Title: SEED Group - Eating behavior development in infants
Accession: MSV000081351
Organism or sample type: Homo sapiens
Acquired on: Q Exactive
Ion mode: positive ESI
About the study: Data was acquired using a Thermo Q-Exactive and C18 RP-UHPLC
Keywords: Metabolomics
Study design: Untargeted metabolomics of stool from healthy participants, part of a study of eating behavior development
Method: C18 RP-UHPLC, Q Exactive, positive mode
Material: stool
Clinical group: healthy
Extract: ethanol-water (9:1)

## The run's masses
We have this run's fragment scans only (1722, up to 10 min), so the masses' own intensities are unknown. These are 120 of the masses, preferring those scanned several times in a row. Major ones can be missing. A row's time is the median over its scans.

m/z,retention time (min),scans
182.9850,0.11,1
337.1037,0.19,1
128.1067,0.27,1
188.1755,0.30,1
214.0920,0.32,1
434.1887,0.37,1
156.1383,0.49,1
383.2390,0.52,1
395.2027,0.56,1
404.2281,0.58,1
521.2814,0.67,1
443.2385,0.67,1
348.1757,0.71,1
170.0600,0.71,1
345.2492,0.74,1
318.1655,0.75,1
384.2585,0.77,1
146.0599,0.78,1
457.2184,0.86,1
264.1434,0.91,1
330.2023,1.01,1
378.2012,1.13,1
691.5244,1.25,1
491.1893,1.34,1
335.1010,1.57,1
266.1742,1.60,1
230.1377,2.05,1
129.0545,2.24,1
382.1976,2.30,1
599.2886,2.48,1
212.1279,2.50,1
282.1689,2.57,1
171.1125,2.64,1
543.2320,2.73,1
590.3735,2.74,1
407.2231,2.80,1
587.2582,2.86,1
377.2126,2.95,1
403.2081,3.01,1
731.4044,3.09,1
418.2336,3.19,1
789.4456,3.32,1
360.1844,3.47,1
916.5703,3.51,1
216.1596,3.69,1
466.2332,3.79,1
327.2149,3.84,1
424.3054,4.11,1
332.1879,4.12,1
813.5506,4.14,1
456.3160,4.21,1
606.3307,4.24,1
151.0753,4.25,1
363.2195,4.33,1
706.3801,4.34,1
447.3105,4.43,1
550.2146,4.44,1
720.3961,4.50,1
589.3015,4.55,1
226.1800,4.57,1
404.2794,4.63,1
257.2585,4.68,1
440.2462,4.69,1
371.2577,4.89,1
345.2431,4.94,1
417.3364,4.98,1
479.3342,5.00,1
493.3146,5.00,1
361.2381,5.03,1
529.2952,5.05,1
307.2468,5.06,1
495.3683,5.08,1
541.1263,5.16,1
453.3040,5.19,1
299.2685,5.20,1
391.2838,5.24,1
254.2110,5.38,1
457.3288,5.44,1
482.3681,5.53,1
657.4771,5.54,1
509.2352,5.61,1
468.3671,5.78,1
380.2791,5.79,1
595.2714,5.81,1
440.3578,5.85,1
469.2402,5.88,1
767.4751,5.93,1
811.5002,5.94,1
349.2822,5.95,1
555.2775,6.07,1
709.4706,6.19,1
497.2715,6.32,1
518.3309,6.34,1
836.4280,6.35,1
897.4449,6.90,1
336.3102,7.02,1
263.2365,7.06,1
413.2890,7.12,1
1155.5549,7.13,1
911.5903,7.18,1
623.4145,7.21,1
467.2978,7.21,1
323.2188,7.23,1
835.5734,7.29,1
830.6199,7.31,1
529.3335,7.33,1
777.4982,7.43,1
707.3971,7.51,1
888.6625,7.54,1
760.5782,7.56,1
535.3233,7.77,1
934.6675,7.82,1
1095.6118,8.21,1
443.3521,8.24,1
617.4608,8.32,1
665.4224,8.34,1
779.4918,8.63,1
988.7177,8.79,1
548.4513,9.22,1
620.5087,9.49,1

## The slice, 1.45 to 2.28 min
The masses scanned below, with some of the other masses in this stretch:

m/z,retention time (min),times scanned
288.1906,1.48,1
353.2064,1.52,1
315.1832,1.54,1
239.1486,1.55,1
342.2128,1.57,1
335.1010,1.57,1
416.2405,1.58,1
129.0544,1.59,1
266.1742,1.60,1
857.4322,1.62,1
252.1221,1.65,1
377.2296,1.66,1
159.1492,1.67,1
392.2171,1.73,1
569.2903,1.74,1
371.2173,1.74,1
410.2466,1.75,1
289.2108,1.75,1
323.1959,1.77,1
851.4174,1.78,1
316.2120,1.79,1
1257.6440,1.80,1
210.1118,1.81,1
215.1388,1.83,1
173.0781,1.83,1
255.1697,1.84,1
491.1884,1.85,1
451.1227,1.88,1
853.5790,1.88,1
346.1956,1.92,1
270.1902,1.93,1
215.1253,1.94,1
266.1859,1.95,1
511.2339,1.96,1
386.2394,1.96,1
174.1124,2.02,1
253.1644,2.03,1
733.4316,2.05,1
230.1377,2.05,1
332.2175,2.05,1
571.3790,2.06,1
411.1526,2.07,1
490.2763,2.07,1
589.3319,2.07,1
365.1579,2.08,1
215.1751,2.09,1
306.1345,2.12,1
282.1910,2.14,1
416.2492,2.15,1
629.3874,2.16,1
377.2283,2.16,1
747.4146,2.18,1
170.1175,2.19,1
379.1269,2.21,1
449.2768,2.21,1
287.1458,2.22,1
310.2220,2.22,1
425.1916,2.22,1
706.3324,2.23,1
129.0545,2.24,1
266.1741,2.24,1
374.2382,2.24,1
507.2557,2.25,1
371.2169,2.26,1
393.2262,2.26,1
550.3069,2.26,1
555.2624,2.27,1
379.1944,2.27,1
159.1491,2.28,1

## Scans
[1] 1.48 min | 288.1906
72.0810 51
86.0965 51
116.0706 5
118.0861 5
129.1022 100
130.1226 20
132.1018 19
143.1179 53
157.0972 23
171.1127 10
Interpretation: C13H26N3O4+; most likely C13H25N3O4 as [M+H]+. No structure assigned.
Peak formulas, by exact mass: m/z 171.1127 C8H15N2O2+ | m/z 157.0972 C7H13N2O2+ | m/z 143.1179 C7H15N2O+ | m/z 132.1018 C6H14NO2+ | m/z 130.1226 C7H16NO+ | m/z 129.1022 C6H13N2O+ | m/z 118.0861 C5H12NO2+ | m/z 116.0706 C5H10NO2+ | m/z 86.0965 C5H12N+ | m/z 72.0810 C4H10N+
Chance of each structure for C13H25N3O4 [M+H]+: Gly-Ile-Val, CCC(C)C(NC(=O)CN)C(=O)NC(C(=O)O)C(C)C, p=0.07 | Gly-Val-Ile, CCC(C)C(NC(=O)C(NC(=O)CN)C(C)C)C(=O)O, p=0.06 | none of these, p=0.87

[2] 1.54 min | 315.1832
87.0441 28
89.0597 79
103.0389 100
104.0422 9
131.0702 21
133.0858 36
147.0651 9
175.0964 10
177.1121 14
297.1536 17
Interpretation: Probably not a sample metabolite as such: magnesium adduct ion, MgC15H31O3S+.

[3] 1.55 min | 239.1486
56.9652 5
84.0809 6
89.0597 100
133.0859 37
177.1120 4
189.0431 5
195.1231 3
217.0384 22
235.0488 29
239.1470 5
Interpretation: [M+H]+ of C10H22O6; best candidate, uncertain: pentaethylene glycol, OCCOCCOCCOCCOCCO.
Peak formulas, by exact mass: m/z 239.1470 C10H23O6+ (precursor) | m/z 89.0597 C4H9O2+
Chance of each structure for C10H22O6 [M+H]+: pentaethylene glycol, OCCOCCOCCOCCOCCO, p=0.52 | 2-[2-[1-[2-(2-hydroxyethoxy)ethoxy]ethoxy]ethoxy]ethanol, CC(OCCOCCO)OCCOCCO, p=0.04 | none of these, p=0.44

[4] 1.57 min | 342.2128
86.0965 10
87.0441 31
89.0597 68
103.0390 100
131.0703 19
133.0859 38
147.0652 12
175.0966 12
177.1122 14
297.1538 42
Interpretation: [M+NH4]+ of C14H28O8; a weak lead is CCOC(=O)COCCOCCOCCOCCOCCO or something close to it.
Peak formulas, by exact mass: m/z 297.1538 C12H25O8+ | m/z 177.1122 C8H17O4+ | m/z 175.0966 C8H15O4+ | m/z 147.0652 C6H11O4+ | m/z 131.0703 C6H11O3+ | m/z 103.0390 C4H7O3+ | m/z 89.0597 C4H9O2+ | m/z 87.0441 C4H7O2+
Chance of each structure for C14H28O8 [M+NH4]+: CCOC(=O)COCCOCCOCCOCCOCCO, p=0.42 | none of these, p=0.58

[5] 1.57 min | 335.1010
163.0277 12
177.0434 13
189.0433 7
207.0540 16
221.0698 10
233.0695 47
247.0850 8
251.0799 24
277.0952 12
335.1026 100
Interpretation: Reads as metal adduct ion.

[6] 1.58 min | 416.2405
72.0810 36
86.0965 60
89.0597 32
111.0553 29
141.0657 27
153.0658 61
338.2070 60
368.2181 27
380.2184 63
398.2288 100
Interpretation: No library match. Ranked ion formulas (unconfirmed): C19H34N3O7+ 0.16. Low-mass fragments fit 153.0658 C7H9N2O2+, 141.0657 C6H9N2O2+, 111.0553 C5H7N2O+, 89.0597 C4H9O2+, 86.0965 C5H12N+, 72.0810 C4H10N+. Commonly read as 89.0597 (polyethylene glycol unit), 86.0965 (leucine or isoleucine immonium), though other structures fit.

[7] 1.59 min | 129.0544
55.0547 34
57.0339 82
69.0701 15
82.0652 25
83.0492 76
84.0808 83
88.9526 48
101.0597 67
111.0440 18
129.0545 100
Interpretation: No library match. Formula: undetermined. Mass differences fit H2O to 111.0440, CO to 101.0597, CH2O2 to 83.0492, C2H2O3 to 55.0547. Low-mass fragments fit 111.0440 C6H7O2+, 101.0597 C5H9O2+, 83.0492 C5H7O+, 69.0701 C5H9+, 57.0339 C3H5O+, 55.0547 C4H7+.

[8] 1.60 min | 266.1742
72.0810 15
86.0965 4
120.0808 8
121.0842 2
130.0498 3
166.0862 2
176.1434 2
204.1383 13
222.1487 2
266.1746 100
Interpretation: Ion formula probably C15H24NO3+.
Peak formulas, by exact mass: m/z 266.1746 C15H24NO3+ (precursor) | m/z 222.1487 C13H20NO2+ | m/z 204.1383 C13H18NO+ | m/z 176.1434 C12H18N+ | m/z 166.0862 C9H12NO2+ | m/z 130.0498 C5H8NO3+ | m/z 120.0808 C8H10N+ | m/z 86.0965 C5H12N+ | m/z 72.0810 C4H10N+

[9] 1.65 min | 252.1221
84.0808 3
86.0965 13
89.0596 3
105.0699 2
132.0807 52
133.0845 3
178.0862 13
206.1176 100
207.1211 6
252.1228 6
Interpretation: C13H18NO4+; most likely C13H17NO4 as [M+H]+. No structure assigned. Class: Carboxylic acids and derivatives.
Peak formulas, by exact mass: m/z 252.1228 C13H18NO4+ (precursor) | m/z 206.1176 C12H16NO2+ | m/z 178.0862 C10H12NO2+ | m/z 132.0807 C9H10N+ | m/z 86.0965 C5H12N+
Chance of each structure for C13H17NO4 [M+H]+: 2-[(2-ethoxy-2-oxoethyl)amino]-3-phenylpropanoic acid, CCOC(=O)CNC(Cc1ccccc1)C(=O)O, p=0.19 | 2-[(2-ethoxyacetyl)amino]-3-phenylpropanoic acid, CCOCC(=O)NC(Cc1ccccc1)C(=O)O, p=0.13 | none of these, p=0.68

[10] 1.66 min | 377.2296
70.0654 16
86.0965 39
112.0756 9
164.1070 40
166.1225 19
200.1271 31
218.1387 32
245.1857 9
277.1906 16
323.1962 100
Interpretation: Ion formula probably C17H33N2O7+.
Peak formulas, by exact mass: m/z 323.1962 C17H27N2O4+ | m/z 277.1906 C16H25N2O2+ | m/z 245.1857 C12H25N2O3+ | m/z 218.1387 C10H20NO4+ | m/z 200.1271 C10H18NO3+ | m/z 166.1225 C10H16NO+ | m/z 164.1070 C10H14NO+ | m/z 112.0756 C6H10NO+ | m/z 86.0965 C5H12N+ | m/z 70.0654 C4H8N+

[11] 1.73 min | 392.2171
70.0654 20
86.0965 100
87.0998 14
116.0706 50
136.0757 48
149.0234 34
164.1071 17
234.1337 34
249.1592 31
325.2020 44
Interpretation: Ion formula probably C20H30N3O5+.
Peak formulas, by exact mass: m/z 325.2020 C18H29O5+ | m/z 249.1592 C14H21N2O2+ | m/z 234.1337 C10H20NO5+ | m/z 164.1071 C10H14NO+ | m/z 149.0234 C8H5O3+ | m/z 136.0757 C8H10NO+ | m/z 116.0706 C5H10NO2+ | m/z 86.0965 C5H12N+ | m/z 70.0654 C4H8N+
Chance of each structure for C20H29N3O5 [M+H]+: Leu-Tyr-Pro, CC(C)CC(N)C(=O)NC(Cc1ccc(O)cc1)C(=O)N1CCCC1C(=O)O, p=0.21 | Ile-Tyr-Pro, CCC(C)C(N)C(=O)NC(Cc1ccc(O)cc1)C(=O)N1CCCC1C(=O)O, p=0.14 | Tyr-Leu-Pro, CC(C)CC(NC(=O)C(N)Cc1ccc(O)cc1)C(=O)N1CCCC1C(=O)O, p=0.04 | Tyr-Ile-Pro, CCC(C)C(NC(=O)C(N)Cc1ccc(O)cc1)C(=O)N1CCCC1C(=O)O, p=0.03 | none of these, p=0.58

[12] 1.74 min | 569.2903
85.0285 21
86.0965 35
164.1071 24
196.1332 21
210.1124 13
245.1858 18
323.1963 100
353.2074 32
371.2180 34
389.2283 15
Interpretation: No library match. Formula: undetermined. Mass differences fit C6H12O6 to 389.2283, C12H20O10 to 245.1858. Low-mass fragments fit 164.1071 C10H14NO+, 86.0965 C5H12N+, 85.0285 C4H5O2+. Commonly read as 86.0965 (leucine or isoleucine immonium), though other structures fit.

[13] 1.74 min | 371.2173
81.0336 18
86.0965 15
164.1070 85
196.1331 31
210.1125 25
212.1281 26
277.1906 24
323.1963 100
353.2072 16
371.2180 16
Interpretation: Ion formula probably C18H31N2O6+.
Peak formulas, by exact mass: m/z 371.2180 C18H31N2O6+ (precursor) | m/z 353.2072 C18H29N2O5+ | m/z 323.1963 C17H27N2O4+ | m/z 277.1906 C16H25N2O2+ | m/z 212.1281 C11H18NO3+ | m/z 210.1125 C11H16NO3+ | m/z 196.1331 C11H18NO2+ | m/z 164.1070 C10H14NO+ | m/z 86.0965 C5H12N+ | m/z 81.0336 C5H5O+

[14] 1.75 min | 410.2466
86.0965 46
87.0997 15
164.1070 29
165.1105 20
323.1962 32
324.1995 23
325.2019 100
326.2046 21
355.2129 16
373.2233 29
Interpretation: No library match. Formula: undetermined. Low-mass fragments fit 164.1070 C10H14NO+, 86.0965 C5H12N+. Commonly read as 86.0965 (leucine or isoleucine immonium), though other structures fit.

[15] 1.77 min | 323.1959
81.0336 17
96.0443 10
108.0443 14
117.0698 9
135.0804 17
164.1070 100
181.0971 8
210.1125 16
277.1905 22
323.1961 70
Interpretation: Composition C17H27N2O4+; not identified further. Class: Carboxylic acids and derivatives.
Peak formulas, by exact mass: m/z 323.1961 C17H27N2O4+ (precursor) | m/z 277.1905 C16H25N2O2+ | m/z 210.1125 C11H16NO3+ | m/z 181.0971 C9H13N2O2+ | m/z 164.1070 C10H14NO+ | m/z 135.0804 C9H11O+ | m/z 117.0698 C9H9+ | m/z 108.0443 C6H6NO+ | m/z 96.0443 C5H6NO+ | m/z 81.0336 C5H5O+

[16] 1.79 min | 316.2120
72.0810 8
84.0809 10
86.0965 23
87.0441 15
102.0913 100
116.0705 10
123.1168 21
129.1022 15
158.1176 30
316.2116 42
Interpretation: C16H30NO5+; most likely C16H29NO5 as [M+H]+. No structure assigned. A better scan would help confirm this.
Peak formulas, by exact mass: m/z 316.2116 C16H30NO5+ (precursor) | m/z 158.1176 C8H16NO2+ | m/z 123.1168 C9H15+ | m/z 116.0705 C5H10NO2+ | m/z 102.0913 C5H12NO+ | m/z 87.0441 C4H7O2+ | m/z 86.0965 C5H12N+ | m/z 84.0809 C5H10N+ | m/z 72.0810 C4H10N+
Chance of each structure for C16H29NO5 [M+H]+: COC(=O)CCC(=O)OCCN1C(C)(C)CC(O)CC1(C)C, p=0.40 | C=C(CC(=O)OC)OOCCN1C(C)(C)CC(O)CC1(C)C, p=0.03 | none of these, p=0.57

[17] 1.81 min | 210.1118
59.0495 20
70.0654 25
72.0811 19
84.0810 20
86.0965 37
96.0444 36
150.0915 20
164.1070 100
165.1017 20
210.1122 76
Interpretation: Composition C11H16NO3+; not identified further.
Peak formulas, by exact mass: m/z 210.1122 C11H16NO3+ (precursor) | m/z 164.1070 C10H14NO+ | m/z 150.0915 C9H12NO+ | m/z 96.0444 C5H6NO+ | m/z 86.0965 C5H12N+ | m/z 84.0810 C5H10N+ | m/z 72.0811 C4H10N+ | m/z 70.0654 C4H8N+ | m/z 59.0495 C3H7O+

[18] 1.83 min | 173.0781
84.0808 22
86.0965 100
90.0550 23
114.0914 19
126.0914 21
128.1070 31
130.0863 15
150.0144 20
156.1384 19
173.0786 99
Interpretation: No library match. Formula: undetermined.

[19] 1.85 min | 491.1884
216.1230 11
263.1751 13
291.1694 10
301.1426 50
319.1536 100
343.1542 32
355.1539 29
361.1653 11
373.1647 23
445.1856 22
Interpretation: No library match. Formula: undetermined.

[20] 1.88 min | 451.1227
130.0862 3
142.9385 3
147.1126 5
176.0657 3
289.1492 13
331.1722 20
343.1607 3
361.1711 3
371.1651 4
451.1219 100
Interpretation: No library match. Formula: undetermined. Mass differences fit SO3 to 371.1651. Low-mass fragments fit 147.1126 C6H15N2O2+, 130.0862 C6H12NO2+.

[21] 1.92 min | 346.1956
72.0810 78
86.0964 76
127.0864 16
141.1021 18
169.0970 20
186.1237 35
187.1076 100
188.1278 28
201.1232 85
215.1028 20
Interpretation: [M+H]+ of C15H27N3O6; a weak lead is Asp-Leu-Val, CC(C)CC(NC(=O)C(N)CC(=O)O)C(=O)NC(C(=O)O)C(C)C or something close to it.
Peak formulas, by exact mass: m/z 215.1028 C9H15N2O4+ | m/z 201.1232 C9H17N2O3+ | m/z 188.1278 C9H18NO3+ | m/z 187.1076 C8H15N2O3+ | m/z 186.1237 C8H16N3O2+ | m/z 169.0970 C8H13N2O2+ | m/z 141.1021 C7H13N2O+ | m/z 127.0864 C6H11N2O+ | m/z 86.0964 C5H12N+ | m/z 72.0810 C4H10N+
Chance of each structure for C15H27N3O6 [M+H]+: Asp-Leu-Val, CC(C)CC(NC(=O)C(N)CC(=O)O)C(=O)NC(C(=O)O)C(C)C, p=0.08 | Asp-Ile-Val, CCC(C)C(NC(=O)C(N)CC(=O)O)C(=O)NC(C(=O)O)C(C)C, p=0.07 | none of these, p=0.85

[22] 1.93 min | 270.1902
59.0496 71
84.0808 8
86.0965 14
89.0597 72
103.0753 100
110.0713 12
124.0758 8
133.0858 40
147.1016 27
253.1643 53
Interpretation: Likely 2,5,8,11,14-Pentaoxahexadecan-16-ol, COCCOCCOCCOCCOCCO (C11H24O6, [M+NH4]+). Class: Organooxygen compounds.
Peak formulas, by exact mass: m/z 253.1643 C11H25O6+ | m/z 147.1016 C7H15O3+ (*CCOCCOCCOC) | m/z 103.0753 C5H11O2+ (*CCOCCOC) | m/z 89.0597 C4H9O2+ | m/z 59.0496 C3H7O+
Chance of each structure for C11H24O6 [M+NH4]+: 2,5,8,11,14-Pentaoxahexadecan-16-ol, COCCOCCOCCOCCOCCO, p=0.89 | none of these, p=0.11

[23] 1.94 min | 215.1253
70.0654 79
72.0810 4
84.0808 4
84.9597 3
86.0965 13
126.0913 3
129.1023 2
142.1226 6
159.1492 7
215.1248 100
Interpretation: Reads as inorganic or metal-containing ion. A better scan would help confirm this.

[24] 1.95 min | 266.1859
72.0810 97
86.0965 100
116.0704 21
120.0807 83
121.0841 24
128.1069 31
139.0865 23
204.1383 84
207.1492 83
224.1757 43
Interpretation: C14H24N3O2+; most likely C14H20N2O2 as [M+NH4]+. No structure assigned. A better scan would help confirm this.
Peak formulas, by exact mass: m/z 224.1757 C12H22N3O+ | m/z 207.1492 C12H19N2O+ | m/z 204.1383 C13H18NO+ | m/z 139.0865 C7H11N2O+ | m/z 128.1069 C7H14NO+ | m/z 120.0807 C8H10N+ | m/z 116.0704 C5H10NO2+ | m/z 86.0965 C5H12N+ | m/z 72.0810 C4H10N+

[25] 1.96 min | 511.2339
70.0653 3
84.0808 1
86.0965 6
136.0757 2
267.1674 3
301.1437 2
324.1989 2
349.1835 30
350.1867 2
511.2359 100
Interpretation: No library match. Formula: undetermined. Low-mass fragments fit 136.0757 C8H10NO+, 86.0965 C5H12N+, 70.0653 C4H8N+. Commonly read as 86.0965 (leucine or isoleucine immonium), though other structures fit.

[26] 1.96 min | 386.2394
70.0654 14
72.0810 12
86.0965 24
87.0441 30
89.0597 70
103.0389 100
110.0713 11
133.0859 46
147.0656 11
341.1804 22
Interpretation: Composition C16H36NO9+; not identified further.
Peak formulas, by exact mass: m/z 341.1804 C14H29O9+ | m/z 147.0656 C6H11O4+ | m/z 103.0389 C4H7O3+ | m/z 89.0597 C4H9O2+ | m/z 87.0441 C4H7O2+

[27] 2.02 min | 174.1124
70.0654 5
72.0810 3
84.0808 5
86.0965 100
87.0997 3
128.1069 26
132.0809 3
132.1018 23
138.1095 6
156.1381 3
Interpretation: Composition C8H16NO3+; not identified further. Class: Carboxylic acids and derivatives.
Peak formulas, by exact mass: m/z 132.1018 C6H14NO2+ | m/z 128.1069 C7H14NO+ | m/z 86.0965 C5H12N+ | m/z 84.0808 C5H10N+ | m/z 70.0654 C4H8N+

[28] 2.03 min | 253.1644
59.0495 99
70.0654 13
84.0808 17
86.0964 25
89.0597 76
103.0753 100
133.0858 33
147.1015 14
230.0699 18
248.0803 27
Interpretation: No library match. Formula: undetermined. Low-mass fragments fit 147.1015 C7H15O3+, 103.0753 C5H11O2+, 89.0597 C4H9O2+, 86.0964 C5H12N+, 84.0808 C5H10N+, 70.0654 C4H8N+, 59.0495 C3H7O+. Commonly read as 89.0597 (polyethylene glycol unit), 86.0964 (leucine or isoleucine immonium), 84.0808 (lysine or pipecolate immonium), though other structures fit.

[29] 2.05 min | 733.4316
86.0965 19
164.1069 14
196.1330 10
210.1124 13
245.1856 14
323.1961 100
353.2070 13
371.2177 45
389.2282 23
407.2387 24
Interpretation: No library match. Formula: undetermined. Low-mass fragments fit 164.1069 C10H14NO+, 86.0965 C5H12N+. Commonly read as 86.0965 (leucine or isoleucine immonium), though other structures fit.

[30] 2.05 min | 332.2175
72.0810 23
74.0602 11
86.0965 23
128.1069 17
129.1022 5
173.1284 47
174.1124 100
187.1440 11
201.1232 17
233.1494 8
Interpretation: C15H30N3O5+; most likely C15H29N3O5 as [M+H]+. No structure assigned.
Peak formulas, by exact mass: m/z 233.1494 C10H21N2O4+ | m/z 201.1232 C9H17N2O3+ | m/z 187.1440 C9H19N2O2+ | m/z 174.1124 C8H16NO3+ | m/z 173.1284 C8H17N2O2+ | m/z 129.1022 C6H13N2O+ | m/z 128.1069 C7H14NO+ | m/z 86.0965 C5H12N+ | m/z 74.0602 C3H8NO+ | m/z 72.0810 C4H10N+
Chance of each structure for C15H29N3O5 [M+H]+: Thr-Val-Leu, CC(C)CC(NC(=O)C(NC(=O)C(N)C(C)O)C(C)C)C(=O)O, p=0.20 | Thr-Val-Ile, CCC(C)C(NC(=O)C(NC(=O)C(N)C(C)O)C(C)C)C(=O)O, p=0.14 | none of these, p=0.66

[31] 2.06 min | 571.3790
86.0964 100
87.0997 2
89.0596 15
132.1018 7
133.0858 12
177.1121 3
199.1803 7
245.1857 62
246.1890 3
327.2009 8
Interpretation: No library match. Ranked ion formulas (unconfirmed): C26H55N2O11+ 0.21. Low-mass fragments fit 132.1018 C6H14NO2+, 89.0596 C4H9O2+, 86.0964 C5H12N+. Commonly read as 86.0964 (leucine or isoleucine immonium), though other structures fit.

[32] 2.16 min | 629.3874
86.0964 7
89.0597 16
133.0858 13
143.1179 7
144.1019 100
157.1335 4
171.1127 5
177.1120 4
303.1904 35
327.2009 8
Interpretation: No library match. Formula: undetermined. Low-mass fragments fit 171.1127 C8H15N2O2+, 144.1019 C7H14NO2+, 143.1179 C7H15N2O+, 89.0597 C4H9O2+, 86.0964 C5H12N+. Commonly read as 89.0597 (polyethylene glycol unit), though other structures fit.

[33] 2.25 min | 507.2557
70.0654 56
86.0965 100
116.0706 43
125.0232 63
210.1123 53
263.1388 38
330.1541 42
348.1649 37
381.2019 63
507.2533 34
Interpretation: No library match. Formula: undetermined. Low-mass fragments fit 125.0232 C6H5O3+, 116.0706 C5H10NO2+, 86.0965 C5H12N+, 70.0654 C4H8N+. Commonly read as 86.0965 (leucine or isoleucine immonium), 70.0654 (proline immonium), though other structures fit.

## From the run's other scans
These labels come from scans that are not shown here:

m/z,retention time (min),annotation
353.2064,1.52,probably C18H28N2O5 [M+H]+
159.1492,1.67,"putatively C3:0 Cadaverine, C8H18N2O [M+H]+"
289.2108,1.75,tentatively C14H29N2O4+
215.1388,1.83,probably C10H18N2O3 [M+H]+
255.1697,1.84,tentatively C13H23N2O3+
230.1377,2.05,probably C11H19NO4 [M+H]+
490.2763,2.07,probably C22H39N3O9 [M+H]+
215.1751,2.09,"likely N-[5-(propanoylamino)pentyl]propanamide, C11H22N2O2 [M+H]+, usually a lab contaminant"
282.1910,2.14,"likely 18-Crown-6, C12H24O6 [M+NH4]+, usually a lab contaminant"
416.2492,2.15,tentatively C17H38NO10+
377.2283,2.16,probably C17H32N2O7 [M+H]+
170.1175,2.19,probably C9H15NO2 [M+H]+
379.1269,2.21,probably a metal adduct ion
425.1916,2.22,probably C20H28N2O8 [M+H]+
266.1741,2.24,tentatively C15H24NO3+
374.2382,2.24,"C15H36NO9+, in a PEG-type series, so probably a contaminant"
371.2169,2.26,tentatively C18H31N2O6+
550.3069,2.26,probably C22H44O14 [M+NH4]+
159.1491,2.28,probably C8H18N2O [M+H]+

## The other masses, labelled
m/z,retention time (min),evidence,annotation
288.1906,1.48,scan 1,probably C13H25N3O4 [M+H]+
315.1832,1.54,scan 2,probably a magnesium adduct ion
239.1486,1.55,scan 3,"tentatively pentaethylene glycol, C10H22O6 [M+H]+, usually a lab contaminant"
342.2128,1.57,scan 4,"tentatively CCOC(=O)COCCOCCOCCOCCOCCO or an isomer, C14H28O8 [M+NH4]+, usually a lab contaminant"
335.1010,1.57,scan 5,probably a metal adduct ion
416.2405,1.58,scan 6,unknown
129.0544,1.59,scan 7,unknown
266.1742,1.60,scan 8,tentatively C15H24NO3+
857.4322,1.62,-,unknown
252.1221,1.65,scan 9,probably C13H17NO4 [M+H]+
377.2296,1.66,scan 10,tentatively C17H33N2O7+
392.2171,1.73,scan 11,tentatively C20H30N3O5+
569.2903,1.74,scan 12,unknown
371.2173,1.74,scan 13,tentatively C18H31N2O6+
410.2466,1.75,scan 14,unknown
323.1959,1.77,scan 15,C17H27N2O4+
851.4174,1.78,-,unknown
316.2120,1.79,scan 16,probably C16H29NO5 [M+H]+
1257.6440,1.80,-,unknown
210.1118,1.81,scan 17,C11H16NO3+
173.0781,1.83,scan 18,unknown
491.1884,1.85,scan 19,unknown
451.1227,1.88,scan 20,unknown
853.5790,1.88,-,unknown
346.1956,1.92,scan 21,"tentatively Asp-Leu-Val or an isomer, C15H27N3O6 [M+H]+"
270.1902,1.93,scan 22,"likely 2,5,8,11,14-Pentaoxahexadecan-16-ol, C11H24O6 [M+NH4]+, usually a lab contaminant"
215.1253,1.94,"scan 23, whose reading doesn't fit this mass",unknown
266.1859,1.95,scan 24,probably C14H20N2O2 [M+NH4]+
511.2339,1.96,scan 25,unknown
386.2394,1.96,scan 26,C16H36NO9+
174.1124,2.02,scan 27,C8H16NO3+
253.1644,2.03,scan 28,unknown
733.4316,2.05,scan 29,unknown
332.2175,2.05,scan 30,probably C15H29N3O5 [M+H]+
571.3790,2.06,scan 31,unknown
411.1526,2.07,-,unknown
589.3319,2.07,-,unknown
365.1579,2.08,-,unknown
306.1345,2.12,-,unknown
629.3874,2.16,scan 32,unknown
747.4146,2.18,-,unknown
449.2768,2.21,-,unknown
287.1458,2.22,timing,"probably [M+Na]+ of the molecule that gives 282.1910 (likely 18-Crown-6), usually a lab contaminant"
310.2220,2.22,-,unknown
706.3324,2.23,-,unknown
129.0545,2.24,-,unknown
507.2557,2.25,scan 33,unknown
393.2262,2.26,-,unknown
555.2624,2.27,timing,probably [M+Na]+ of the molecule that gives 550.3069 (C22H44O14)
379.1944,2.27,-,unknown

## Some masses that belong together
- At 2.14 min, 2 masses probably come from one molecule, likely 18-Crown-6 (C12H24O6), usually a lab contaminant: 282.1910 [M+NH4]+ and 287.1458 [M+Na]+.
- At 2.26 min, 2 masses probably come from one molecule, C22H44O14: 550.3069 [M+NH4]+ and 555.2624 [M+Na]+.